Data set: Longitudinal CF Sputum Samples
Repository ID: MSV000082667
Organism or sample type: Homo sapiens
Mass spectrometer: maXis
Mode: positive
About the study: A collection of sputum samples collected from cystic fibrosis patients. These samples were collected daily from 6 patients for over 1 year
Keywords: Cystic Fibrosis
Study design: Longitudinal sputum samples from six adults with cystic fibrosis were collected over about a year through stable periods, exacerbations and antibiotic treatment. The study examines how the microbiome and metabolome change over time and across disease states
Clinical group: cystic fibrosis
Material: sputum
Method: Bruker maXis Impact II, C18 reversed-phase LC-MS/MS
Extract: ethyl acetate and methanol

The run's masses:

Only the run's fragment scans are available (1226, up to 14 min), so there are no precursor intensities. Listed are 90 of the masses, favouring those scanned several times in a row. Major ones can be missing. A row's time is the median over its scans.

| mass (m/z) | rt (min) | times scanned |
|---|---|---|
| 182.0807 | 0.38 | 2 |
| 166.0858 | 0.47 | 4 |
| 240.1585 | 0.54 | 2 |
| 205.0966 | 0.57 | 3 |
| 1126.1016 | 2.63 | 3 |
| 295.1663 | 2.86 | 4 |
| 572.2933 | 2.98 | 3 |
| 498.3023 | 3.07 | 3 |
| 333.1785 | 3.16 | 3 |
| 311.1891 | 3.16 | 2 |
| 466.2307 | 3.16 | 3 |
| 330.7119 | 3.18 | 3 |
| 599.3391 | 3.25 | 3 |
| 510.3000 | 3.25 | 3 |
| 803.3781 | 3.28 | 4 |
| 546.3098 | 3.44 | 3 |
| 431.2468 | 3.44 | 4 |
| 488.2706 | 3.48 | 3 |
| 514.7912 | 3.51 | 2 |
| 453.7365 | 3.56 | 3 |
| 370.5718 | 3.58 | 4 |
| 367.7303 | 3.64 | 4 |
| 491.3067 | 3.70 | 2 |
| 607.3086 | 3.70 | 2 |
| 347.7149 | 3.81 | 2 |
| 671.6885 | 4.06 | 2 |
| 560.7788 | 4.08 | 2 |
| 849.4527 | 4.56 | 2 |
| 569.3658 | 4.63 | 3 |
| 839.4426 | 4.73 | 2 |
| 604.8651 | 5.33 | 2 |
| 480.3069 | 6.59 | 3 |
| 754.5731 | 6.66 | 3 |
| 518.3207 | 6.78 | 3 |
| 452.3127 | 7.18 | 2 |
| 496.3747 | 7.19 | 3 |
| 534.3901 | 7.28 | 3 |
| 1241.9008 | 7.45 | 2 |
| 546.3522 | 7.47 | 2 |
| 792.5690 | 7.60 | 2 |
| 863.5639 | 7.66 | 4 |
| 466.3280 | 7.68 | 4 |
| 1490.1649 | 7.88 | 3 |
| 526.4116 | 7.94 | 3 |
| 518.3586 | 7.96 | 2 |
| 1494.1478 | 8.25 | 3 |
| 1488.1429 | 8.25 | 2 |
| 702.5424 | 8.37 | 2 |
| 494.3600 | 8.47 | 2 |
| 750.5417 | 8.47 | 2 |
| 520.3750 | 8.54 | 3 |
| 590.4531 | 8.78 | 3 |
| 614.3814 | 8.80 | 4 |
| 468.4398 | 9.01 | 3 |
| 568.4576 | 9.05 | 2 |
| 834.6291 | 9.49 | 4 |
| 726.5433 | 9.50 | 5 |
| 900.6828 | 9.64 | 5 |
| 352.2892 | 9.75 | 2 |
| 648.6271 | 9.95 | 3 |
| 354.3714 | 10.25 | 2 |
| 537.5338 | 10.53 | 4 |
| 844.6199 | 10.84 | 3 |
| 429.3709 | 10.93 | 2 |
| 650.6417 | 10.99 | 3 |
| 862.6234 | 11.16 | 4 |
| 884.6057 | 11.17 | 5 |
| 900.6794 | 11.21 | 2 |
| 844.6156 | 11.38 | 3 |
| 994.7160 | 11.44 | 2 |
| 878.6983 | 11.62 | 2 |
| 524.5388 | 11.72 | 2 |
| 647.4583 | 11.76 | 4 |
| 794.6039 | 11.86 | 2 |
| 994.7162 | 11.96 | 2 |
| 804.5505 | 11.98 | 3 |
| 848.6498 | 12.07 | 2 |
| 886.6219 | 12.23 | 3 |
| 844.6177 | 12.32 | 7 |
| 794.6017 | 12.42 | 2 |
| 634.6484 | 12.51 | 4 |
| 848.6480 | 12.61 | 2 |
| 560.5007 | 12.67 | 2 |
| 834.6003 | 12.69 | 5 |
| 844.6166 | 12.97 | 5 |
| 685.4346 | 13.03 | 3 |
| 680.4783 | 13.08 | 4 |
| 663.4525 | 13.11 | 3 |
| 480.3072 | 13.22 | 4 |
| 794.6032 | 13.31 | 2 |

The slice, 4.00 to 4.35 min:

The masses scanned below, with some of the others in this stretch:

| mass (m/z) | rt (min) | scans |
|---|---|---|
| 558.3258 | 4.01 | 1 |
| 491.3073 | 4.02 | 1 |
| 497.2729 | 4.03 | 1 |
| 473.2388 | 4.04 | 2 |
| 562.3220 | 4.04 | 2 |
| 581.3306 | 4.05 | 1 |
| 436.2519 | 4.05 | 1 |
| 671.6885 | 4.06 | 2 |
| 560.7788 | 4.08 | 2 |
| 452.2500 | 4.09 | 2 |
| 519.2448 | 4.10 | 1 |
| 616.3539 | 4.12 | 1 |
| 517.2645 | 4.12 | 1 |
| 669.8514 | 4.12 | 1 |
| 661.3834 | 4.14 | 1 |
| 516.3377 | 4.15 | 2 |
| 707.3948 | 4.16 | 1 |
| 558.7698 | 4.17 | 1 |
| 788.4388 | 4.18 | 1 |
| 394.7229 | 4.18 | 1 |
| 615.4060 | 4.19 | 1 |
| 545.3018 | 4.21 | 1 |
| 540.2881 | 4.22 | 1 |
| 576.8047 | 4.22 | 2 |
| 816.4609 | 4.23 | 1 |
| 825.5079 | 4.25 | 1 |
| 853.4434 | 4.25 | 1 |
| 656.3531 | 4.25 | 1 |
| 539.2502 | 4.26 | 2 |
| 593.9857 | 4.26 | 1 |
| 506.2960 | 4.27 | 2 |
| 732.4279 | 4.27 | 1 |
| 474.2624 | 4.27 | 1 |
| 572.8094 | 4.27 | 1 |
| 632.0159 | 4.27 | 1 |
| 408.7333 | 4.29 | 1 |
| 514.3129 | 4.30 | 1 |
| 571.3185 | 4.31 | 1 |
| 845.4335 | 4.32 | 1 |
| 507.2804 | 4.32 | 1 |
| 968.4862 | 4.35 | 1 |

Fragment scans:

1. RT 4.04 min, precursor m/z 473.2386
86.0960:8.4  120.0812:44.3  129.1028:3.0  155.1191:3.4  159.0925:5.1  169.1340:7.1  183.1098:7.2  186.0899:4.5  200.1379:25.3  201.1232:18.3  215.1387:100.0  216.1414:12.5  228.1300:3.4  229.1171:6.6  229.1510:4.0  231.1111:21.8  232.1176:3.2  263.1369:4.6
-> Likely formula C24H32N4O6 ([M+H]+, ion C24H33N4O6+). Estimated probability 0.91.
Peak formulas, by exact mass: 231.1111 C13H15N2O2+ | 229.1171 C10H17N2O4+ | 215.1387 C10H19N2O3+ | 201.1232 C9H17N2O3+ | 200.1379 C9H18N3O2+ | 186.0899 C12H12NO+ | 120.0812 C8H10N+ | 86.0960 C5H12N+
Possible structures (probability): CC(C)C(NC(=O)C1CCCN1C(=O)C(Cc1ccccc1)NC(=O)C1CCC(=O)N1)C(=O)O as [M+H]+ (in silico) 17% | CC(C)C(NC(=O)C1CCCN1C(=O)C(Cc1ccccc1)NC(=O)C(N)CCC(=O)O)C(=O)O as [M+H-H2O]+ (in silico) 3% | something else 80%

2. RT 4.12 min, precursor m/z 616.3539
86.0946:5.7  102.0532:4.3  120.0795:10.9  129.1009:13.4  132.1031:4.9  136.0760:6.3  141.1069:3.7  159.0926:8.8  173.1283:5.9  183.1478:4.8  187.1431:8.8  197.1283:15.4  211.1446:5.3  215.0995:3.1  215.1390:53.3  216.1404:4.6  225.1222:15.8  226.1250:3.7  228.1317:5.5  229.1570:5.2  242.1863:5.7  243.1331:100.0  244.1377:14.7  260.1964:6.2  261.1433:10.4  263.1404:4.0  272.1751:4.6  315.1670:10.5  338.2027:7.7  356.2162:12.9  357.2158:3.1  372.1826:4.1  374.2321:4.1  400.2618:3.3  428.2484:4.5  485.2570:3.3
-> Likely formula C28H49N5O10 ([M+H]+, ion C28H50N5O10+). Estimated probability 0.94.
Peak formulas, by exact mass: 374.2321 C22H32NO4+ | 356.2162 C17H30N3O5+ | 338.2027 C12H28N5O6+ | 272.1751 C16H22N3O+ | 261.1433 C11H21N2O5+ | 260.1964 C12H26N3O3+ | 243.1331 C11H19N2O4+ | 242.1863 C12H24N3O2+ | 229.1570 C16H21O+ | 225.1222 C11H17N2O3+ | 215.1390 C10H19N2O3+ | 197.1283 C10H17N2O2+ | 187.1431 C9H19N2O2+ | 183.1478 C10H19N2O+ | 173.1283 C8H17N2O2+ | 136.0760 C8H10NO+ | 129.1009 C6H13N2O+ | 120.0795 C8H10N+

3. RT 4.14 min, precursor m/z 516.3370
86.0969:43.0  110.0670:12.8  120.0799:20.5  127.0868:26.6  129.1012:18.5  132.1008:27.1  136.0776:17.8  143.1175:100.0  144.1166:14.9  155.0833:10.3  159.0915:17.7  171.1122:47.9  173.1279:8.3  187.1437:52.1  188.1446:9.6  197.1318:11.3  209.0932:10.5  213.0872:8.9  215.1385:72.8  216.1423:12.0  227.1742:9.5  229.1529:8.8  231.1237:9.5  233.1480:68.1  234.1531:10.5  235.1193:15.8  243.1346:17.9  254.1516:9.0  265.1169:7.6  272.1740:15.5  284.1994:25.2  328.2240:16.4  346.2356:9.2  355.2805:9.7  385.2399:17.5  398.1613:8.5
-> Likely formula C24H45N5O7 ([M+H]+, ion C24H46N5O7+). Estimated probability 0.95. Likely class: Carboxylic acids and derivatives.
Peak formulas, by exact mass: 346.2356 C21H32NO3+ | 272.1740 C16H22N3O+ | 265.1169 C13H17N2O4+ | 235.1193 C13H17NO3+• | 233.1480 C10H21N2O4+ | 231.1237 C12H15N4O+ | 227.1742 C12H23N2O2+ | 215.1385 C10H19N2O3+ | 213.0872 C9H13N2O4+ | 209.0932 C13H11N3+• | 197.1318 C15H17+ | 187.1437 C9H19N2O2+ | 173.1279 C8H17N2O2+ | 171.1122 C8H15N2O2+ | 159.0915 C10H11N2+ | 143.1175 C7H15N2O+ | 132.1008 C6H14NO2+ | 129.1012 C6H13N2O+ | 127.0868 C6H11N2O+ | 120.0799 C8H10N+ | 86.0969 C5H12N+

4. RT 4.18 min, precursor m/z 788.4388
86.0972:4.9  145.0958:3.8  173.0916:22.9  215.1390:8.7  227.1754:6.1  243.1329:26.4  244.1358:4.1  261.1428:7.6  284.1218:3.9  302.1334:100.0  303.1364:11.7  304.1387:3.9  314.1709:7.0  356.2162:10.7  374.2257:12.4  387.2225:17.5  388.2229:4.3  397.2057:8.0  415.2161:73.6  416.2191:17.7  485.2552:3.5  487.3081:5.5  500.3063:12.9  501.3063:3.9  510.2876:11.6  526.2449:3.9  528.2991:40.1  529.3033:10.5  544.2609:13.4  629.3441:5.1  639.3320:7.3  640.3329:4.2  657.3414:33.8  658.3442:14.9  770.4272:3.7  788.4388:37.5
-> Likely formula C35H61N7O13 ([M+H]+, ion C35H62N7O13+). Estimated probability 0.94. Likely class: Carboxylic acids and derivatives.
Peak formulas, by exact mass: 788.4388 C35H62N7O13+ precursor | 657.3414 C29H49N6O11+ | 639.3320 C29H47N6O10+ | 356.2162 C17H30N3O5+ | 302.1334 C12H20N3O6+ | 261.1428 C11H21N2O5+ | 243.1329 C11H19N2O4+ | 227.1754 C12H23N2O2+ | 215.1390 C10H19N2O3+ | 173.0916 C7H13N2O3+

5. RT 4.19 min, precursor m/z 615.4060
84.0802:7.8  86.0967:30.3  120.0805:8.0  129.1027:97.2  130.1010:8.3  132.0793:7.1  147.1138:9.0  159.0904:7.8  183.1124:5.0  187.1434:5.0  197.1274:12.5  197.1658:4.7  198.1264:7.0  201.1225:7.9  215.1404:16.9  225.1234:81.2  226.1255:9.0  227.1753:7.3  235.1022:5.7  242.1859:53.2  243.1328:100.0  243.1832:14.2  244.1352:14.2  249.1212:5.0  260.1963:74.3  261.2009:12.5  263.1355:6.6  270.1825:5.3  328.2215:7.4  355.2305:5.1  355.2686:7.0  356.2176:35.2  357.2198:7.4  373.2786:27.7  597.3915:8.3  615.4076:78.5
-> Likely formula C29H54N6O8 ([M+H]+, ion C29H55N6O8+). Estimated probability 0.93. Likely class: Carboxylic acids and derivatives.
Peak formulas, by exact mass: 615.4076 C29H55N6O8+ precursor | 373.2786 C18H37N4O4+ | 356.2176 C17H30N3O5+ | 355.2686 C18H35N4O3+ | 355.2305 C16H35O8+ | 328.2215 C16H30N3O4+ | 260.1963 C12H26N3O3+ | 243.1328 C11H19N2O4+ | 242.1859 C12H24N3O2+ | 235.1022 C7H15N4O5+ | 227.1753 C12H23N2O2+ | 225.1234 C11H17N2O3+ | 215.1404 C13H17N3+• | 201.1225 C9H17N2O3+ | 198.1264 C14H16N+ | 197.1274 C10H17N2O2+ | 187.1434 C9H19N2O2+ | 183.1124 C9H15N2O2+ | 159.0904 C10H11N2+ | 129.1027 C6H13N2O+ | 120.0805 C8H10N+ | 86.0967 C5H12N+ | 84.0802 C5H10N+

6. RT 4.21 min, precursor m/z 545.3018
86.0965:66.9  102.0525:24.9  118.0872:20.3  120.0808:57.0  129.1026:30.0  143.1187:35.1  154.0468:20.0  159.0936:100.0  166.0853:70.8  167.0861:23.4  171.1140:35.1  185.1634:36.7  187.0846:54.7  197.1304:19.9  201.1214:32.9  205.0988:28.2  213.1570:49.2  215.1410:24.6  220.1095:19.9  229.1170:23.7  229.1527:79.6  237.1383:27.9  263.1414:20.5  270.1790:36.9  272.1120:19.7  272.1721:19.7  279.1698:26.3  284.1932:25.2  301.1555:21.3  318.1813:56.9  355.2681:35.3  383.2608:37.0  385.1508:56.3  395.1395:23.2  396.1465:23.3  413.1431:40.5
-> Fragments with one fitting formula: 120.0808 C8H10N+, 86.0965 C5H12N+. Often a marker: 120.0808 (phenylalanine immonium), 86.0965 (leucine or isoleucine immonium); isomers are possible.

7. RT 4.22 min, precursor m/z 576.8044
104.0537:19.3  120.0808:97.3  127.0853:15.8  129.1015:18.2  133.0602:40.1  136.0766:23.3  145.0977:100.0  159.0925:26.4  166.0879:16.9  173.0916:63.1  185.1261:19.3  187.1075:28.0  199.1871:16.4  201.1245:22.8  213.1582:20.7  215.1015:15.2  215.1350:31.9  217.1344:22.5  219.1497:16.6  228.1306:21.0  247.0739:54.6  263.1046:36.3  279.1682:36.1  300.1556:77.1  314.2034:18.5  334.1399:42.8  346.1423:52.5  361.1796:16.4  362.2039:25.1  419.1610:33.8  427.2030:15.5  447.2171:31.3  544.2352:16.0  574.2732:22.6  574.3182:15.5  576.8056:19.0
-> Fragments with one fitting formula: 173.0916 C7H13N2O3+, 120.0808 C8H10N+. Often a marker: 120.0808 (phenylalanine immonium); isomers are possible.

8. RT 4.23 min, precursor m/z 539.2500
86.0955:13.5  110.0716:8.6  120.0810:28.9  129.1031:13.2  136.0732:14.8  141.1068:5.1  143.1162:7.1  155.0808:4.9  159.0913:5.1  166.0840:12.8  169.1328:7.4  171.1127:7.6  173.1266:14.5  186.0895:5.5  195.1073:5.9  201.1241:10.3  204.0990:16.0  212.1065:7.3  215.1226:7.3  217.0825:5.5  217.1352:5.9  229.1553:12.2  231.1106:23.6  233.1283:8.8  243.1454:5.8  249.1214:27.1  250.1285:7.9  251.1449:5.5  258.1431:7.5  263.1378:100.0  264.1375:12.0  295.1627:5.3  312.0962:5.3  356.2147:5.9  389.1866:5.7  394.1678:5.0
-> Tentative composition C28H35N4O7+. A better scan would help confirm this. Estimated probability 0.76.
Peak formulas, by exact mass: 312.0962 C16H14N3O4+ | 264.1375 C18H18NO+ | 263.1378 C14H19N2O3+ | 258.1431 C11H20N3O4+ | 250.1285 C10H20NO6+ | 233.1283 C13H17N2O2+ | 212.1065 C14H14NO+ | 195.1073 C5H15N4O4+ | 171.1127 C8H15N2O2+ | 169.1328 C9H17N2O+ | 166.0840 C7H10N4O+• | 159.0913 C10H11N2+ | 155.0808 C7H11N2O2+ | 120.0810 C8H10N+ | 110.0716 C5H8N3+ | 86.0955 C5H12N+

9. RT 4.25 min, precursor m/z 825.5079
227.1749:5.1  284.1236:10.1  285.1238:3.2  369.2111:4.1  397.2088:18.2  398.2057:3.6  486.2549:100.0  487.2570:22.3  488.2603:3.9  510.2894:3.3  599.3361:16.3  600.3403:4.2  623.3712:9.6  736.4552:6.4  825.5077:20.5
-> Tentative composition C39H69N8O11+. Estimated probability 0.76.
Peak formulas, by exact mass: 825.5077 C39H69N8O11+ precursor | 736.4552 C36H62N7O9+ (C3H7NO2 lost) | 623.3712 C25H51N8O10+ | 486.2549 C21H36N5O8+ | 397.2088 C19H25N8O2+ | 227.1749 C12H23N2O2+

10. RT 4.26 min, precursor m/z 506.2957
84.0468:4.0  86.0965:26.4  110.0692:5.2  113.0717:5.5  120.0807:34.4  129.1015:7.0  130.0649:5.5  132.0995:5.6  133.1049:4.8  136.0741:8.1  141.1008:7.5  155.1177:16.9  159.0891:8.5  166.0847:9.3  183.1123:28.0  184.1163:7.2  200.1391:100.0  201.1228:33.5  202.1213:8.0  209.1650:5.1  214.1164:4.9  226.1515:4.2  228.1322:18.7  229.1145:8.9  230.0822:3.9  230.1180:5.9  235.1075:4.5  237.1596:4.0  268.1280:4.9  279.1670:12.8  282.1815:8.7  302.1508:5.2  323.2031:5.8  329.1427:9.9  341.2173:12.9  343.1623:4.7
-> Likely formula C25H39N5O6 ([M+H]+, ion C25H40N5O6+). Estimated probability 0.96.
Peak formulas, by exact mass: 341.2173 C16H29N4O4+ | 268.1280 C12H18N3O4+ | 235.1075 C12H15N2O3+ | 209.1650 C12H21N2O+ | 202.1213 C13H16NO+ | 201.1228 C9H17N2O3+ | 200.1391 C9H18N3O2+ | 183.1123 C9H15N2O2+ | 155.1177 C8H15N2O+ | 130.0649 C9H8N+ | 129.1015 C6H13N2O+ | 120.0807 C8H10N+ | 86.0965 C5H12N+

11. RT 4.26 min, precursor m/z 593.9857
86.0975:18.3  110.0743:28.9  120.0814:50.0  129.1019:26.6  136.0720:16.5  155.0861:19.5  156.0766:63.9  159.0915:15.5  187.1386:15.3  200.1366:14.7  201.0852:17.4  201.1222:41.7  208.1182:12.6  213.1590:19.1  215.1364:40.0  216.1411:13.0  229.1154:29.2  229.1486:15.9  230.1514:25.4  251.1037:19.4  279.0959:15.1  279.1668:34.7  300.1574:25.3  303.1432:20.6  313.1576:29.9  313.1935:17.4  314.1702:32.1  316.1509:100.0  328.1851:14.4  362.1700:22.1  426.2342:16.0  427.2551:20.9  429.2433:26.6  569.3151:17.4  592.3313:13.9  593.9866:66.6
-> Fragments with one fitting formula: 159.0915 C10H11N2+, 129.1019 C6H13N2O+. Often a marker: 159.0915 (tryptophan immonium); isomers are possible.

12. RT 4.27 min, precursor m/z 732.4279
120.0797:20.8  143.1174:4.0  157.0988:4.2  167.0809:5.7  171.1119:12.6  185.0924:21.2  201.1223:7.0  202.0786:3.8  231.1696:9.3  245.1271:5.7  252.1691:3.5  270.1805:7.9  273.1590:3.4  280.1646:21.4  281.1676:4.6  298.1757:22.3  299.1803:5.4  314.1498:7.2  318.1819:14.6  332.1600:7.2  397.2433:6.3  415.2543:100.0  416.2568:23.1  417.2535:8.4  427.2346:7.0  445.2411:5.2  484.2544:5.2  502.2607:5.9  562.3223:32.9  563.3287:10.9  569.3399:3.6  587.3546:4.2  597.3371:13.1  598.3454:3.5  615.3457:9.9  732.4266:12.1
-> Likely formula C36H57N7O9 ([M+H]+, ion C36H58N7O9+). Estimated probability 0.92.
Peak formulas, by exact mass: 732.4266 C36H58N7O9+ precursor | 615.3457 C31H47N6O7+ | 597.3371 C31H45N6O6+ | 562.3223 C28H44N5O7+ | 502.2607 C20H36N7O8+ | 415.2543 C19H35N4O6+ | 314.1498 C17H20N3O3+ | 280.1646 C14H22N3O3+ | 270.1805 C13H24N3O3+ | 245.1271 C14H17N2O2+ | 231.1696 C11H23N2O3+ | 201.1223 C9H17N2O3+ | 185.0924 C8H13N2O3+ | 171.1119 C8H15N2O2+ | 167.0809 C8H11N2O2+ | 143.1174 C7H15N2O+ | 120.0797 C8H10N+

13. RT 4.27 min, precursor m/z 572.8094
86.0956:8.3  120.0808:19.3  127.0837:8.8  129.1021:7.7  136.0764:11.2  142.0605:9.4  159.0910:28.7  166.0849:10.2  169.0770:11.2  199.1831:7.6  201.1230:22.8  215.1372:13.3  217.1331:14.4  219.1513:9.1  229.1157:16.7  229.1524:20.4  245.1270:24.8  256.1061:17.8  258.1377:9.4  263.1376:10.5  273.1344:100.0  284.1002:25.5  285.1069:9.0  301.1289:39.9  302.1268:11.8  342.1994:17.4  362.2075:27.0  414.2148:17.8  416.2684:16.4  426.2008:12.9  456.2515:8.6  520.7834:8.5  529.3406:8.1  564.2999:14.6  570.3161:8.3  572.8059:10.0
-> Fragments with one fitting formula: 159.0910 C10H11N2+, 142.0605 C5H8N3O2+, 129.1021 C6H13N2O+, 120.0808 C8H10N+, 86.0956 C5H12N+. Often a marker: 159.0910 (tryptophan immonium), 120.0808 (phenylalanine immonium); isomers are possible.

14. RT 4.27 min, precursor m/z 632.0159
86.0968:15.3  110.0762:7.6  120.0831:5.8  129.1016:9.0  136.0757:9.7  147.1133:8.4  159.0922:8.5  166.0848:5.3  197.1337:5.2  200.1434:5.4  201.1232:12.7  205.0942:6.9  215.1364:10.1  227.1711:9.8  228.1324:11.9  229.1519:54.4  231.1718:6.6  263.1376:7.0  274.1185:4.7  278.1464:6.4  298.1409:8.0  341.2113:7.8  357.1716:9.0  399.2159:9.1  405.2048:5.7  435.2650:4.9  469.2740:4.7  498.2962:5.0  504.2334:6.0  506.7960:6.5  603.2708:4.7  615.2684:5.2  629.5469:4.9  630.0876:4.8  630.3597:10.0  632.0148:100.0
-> Fragments with one fitting formula: 136.0757 C8H10NO+, 129.1016 C6H13N2O+, 86.0968 C5H12N+. Often a marker: 136.0757 (tyrosine immonium), 86.0968 (leucine or isoleucine immonium); isomers are possible.

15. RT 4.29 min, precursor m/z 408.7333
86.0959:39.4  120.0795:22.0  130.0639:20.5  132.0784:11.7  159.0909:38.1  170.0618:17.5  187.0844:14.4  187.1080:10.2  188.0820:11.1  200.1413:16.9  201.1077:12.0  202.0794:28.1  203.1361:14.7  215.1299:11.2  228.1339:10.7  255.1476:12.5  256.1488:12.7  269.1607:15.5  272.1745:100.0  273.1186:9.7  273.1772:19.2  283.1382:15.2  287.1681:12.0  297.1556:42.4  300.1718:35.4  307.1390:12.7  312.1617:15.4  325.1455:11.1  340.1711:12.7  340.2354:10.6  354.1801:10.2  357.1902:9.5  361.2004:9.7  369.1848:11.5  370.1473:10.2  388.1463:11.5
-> Fragments with one fitting formula: 159.0909 C10H11N2+, 86.0959 C5H12N+. Often a marker: 159.0909 (tryptophan immonium), 86.0959 (leucine or isoleucine immonium); isomers are possible.

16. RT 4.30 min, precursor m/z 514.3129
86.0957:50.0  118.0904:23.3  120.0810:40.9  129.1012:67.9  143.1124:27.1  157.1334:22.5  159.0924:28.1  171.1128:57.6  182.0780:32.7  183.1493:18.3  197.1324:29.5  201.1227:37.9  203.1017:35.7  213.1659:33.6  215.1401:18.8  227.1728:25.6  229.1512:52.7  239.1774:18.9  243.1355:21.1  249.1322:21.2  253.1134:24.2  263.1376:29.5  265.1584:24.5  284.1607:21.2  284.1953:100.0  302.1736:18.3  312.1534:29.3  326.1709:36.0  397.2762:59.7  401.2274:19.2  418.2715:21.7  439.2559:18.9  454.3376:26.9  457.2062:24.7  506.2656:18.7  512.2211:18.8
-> Fragments with one fitting formula: 157.1334 C8H17N2O+, 120.0810 C8H10N+, 86.0957 C5H12N+. Often a marker: 120.0810 (phenylalanine immonium), 86.0957 (leucine or isoleucine immonium); isomers are possible.

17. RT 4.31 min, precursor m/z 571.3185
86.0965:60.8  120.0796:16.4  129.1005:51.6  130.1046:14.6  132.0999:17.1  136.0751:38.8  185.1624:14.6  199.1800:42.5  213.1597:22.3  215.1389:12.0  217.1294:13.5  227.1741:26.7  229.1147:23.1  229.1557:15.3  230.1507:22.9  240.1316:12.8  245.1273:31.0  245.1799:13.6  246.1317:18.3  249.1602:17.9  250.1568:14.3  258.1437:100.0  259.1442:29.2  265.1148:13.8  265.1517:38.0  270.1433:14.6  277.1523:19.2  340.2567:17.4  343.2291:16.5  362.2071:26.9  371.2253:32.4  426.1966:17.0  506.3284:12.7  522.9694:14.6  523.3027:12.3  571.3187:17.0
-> Fragments with one fitting formula: 136.0751 C8H10NO+, 86.0965 C5H12N+. Often a marker: 136.0751 (tyrosine immonium), 86.0965 (leucine or isoleucine immonium); isomers are possible.

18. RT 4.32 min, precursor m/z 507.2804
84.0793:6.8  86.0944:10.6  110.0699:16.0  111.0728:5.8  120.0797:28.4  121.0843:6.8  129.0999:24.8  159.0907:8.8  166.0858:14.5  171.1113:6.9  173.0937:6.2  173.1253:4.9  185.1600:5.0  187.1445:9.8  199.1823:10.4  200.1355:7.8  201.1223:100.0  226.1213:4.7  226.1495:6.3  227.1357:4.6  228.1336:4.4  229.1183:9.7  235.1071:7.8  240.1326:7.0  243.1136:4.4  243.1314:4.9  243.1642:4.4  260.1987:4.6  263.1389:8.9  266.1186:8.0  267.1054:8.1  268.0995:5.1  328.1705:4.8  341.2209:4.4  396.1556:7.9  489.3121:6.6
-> Likely formula C25H38N4O7 ([M+H]+, ion C25H39N4O7+). Estimated probability 0.79.
Peak formulas, by exact mass: 341.2209 C21H29N2O2+ | 263.1389 C14H19N2O3+ | 240.1326 C11H18N3O3+ | 235.1071 C12H15N2O3+ | 229.1183 C10H17N2O4+ | 228.1336 C10H18N3O3+ | 226.1213 C15H16NO+ | 201.1223 C9H17N2O3+ | 171.1113 C8H15N2O2+ | 166.0858 C9H12NO2+ | 159.0907 C10H11N2+ | 120.0797 C8H10N+
Possible structures for C25H38N4O7 [M+H]+ (probability): CC(C)CC(NC(=O)C(NC(=O)C(N)CCC(=O)O)C(C)C)C(=O)NC(Cc1ccccc1)C(=O)O 21% | CCC(C)C(NC(=O)C(NC(=O)C(N)CCC(=O)O)C(C)C)C(=O)NC(Cc1ccccc1)C(=O)O (in silico) 3% | something else 76%

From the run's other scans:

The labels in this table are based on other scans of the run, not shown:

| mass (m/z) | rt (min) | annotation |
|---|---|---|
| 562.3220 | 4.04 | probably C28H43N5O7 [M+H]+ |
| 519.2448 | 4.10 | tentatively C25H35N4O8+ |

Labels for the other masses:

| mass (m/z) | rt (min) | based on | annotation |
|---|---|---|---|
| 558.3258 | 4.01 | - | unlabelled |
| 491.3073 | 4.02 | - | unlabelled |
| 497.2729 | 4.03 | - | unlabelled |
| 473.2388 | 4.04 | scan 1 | probably C24H32N4O6 [M+H]+ |
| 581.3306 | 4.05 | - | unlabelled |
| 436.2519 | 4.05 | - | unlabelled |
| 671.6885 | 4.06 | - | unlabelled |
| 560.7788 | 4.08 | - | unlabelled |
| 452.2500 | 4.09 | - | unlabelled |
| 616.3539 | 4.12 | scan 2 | probably C28H49N5O10 [M+H]+ |
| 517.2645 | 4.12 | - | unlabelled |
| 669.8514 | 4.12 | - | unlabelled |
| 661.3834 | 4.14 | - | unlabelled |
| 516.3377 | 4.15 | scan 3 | probably C24H45N5O7 [M+H]+ |
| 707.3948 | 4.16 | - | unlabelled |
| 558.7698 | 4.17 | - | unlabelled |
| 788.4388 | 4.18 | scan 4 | probably C35H61N7O13 [M+H]+ |
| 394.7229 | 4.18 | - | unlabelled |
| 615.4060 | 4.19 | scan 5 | probably C29H54N6O8 [M+H]+ |
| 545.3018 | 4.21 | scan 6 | unlabelled |
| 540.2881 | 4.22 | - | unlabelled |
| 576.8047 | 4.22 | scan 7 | unlabelled |
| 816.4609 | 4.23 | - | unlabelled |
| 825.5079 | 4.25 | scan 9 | tentatively C39H69N8O11+ |
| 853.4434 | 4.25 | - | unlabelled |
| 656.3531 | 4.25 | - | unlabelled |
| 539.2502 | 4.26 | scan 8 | tentatively C28H35N4O7+ |
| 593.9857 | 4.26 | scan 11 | unlabelled |
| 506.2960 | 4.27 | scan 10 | probably C25H39N5O6 [M+H]+ |
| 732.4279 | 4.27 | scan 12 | probably C36H57N7O9 [M+H]+ |
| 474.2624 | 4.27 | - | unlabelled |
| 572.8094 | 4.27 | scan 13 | unlabelled |
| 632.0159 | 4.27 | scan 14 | unlabelled |
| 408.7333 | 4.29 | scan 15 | unlabelled |
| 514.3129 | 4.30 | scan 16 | unlabelled |
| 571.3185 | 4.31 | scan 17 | unlabelled |
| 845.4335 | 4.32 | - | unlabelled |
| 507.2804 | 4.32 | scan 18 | probably C25H38N4O7 [M+H]+ |
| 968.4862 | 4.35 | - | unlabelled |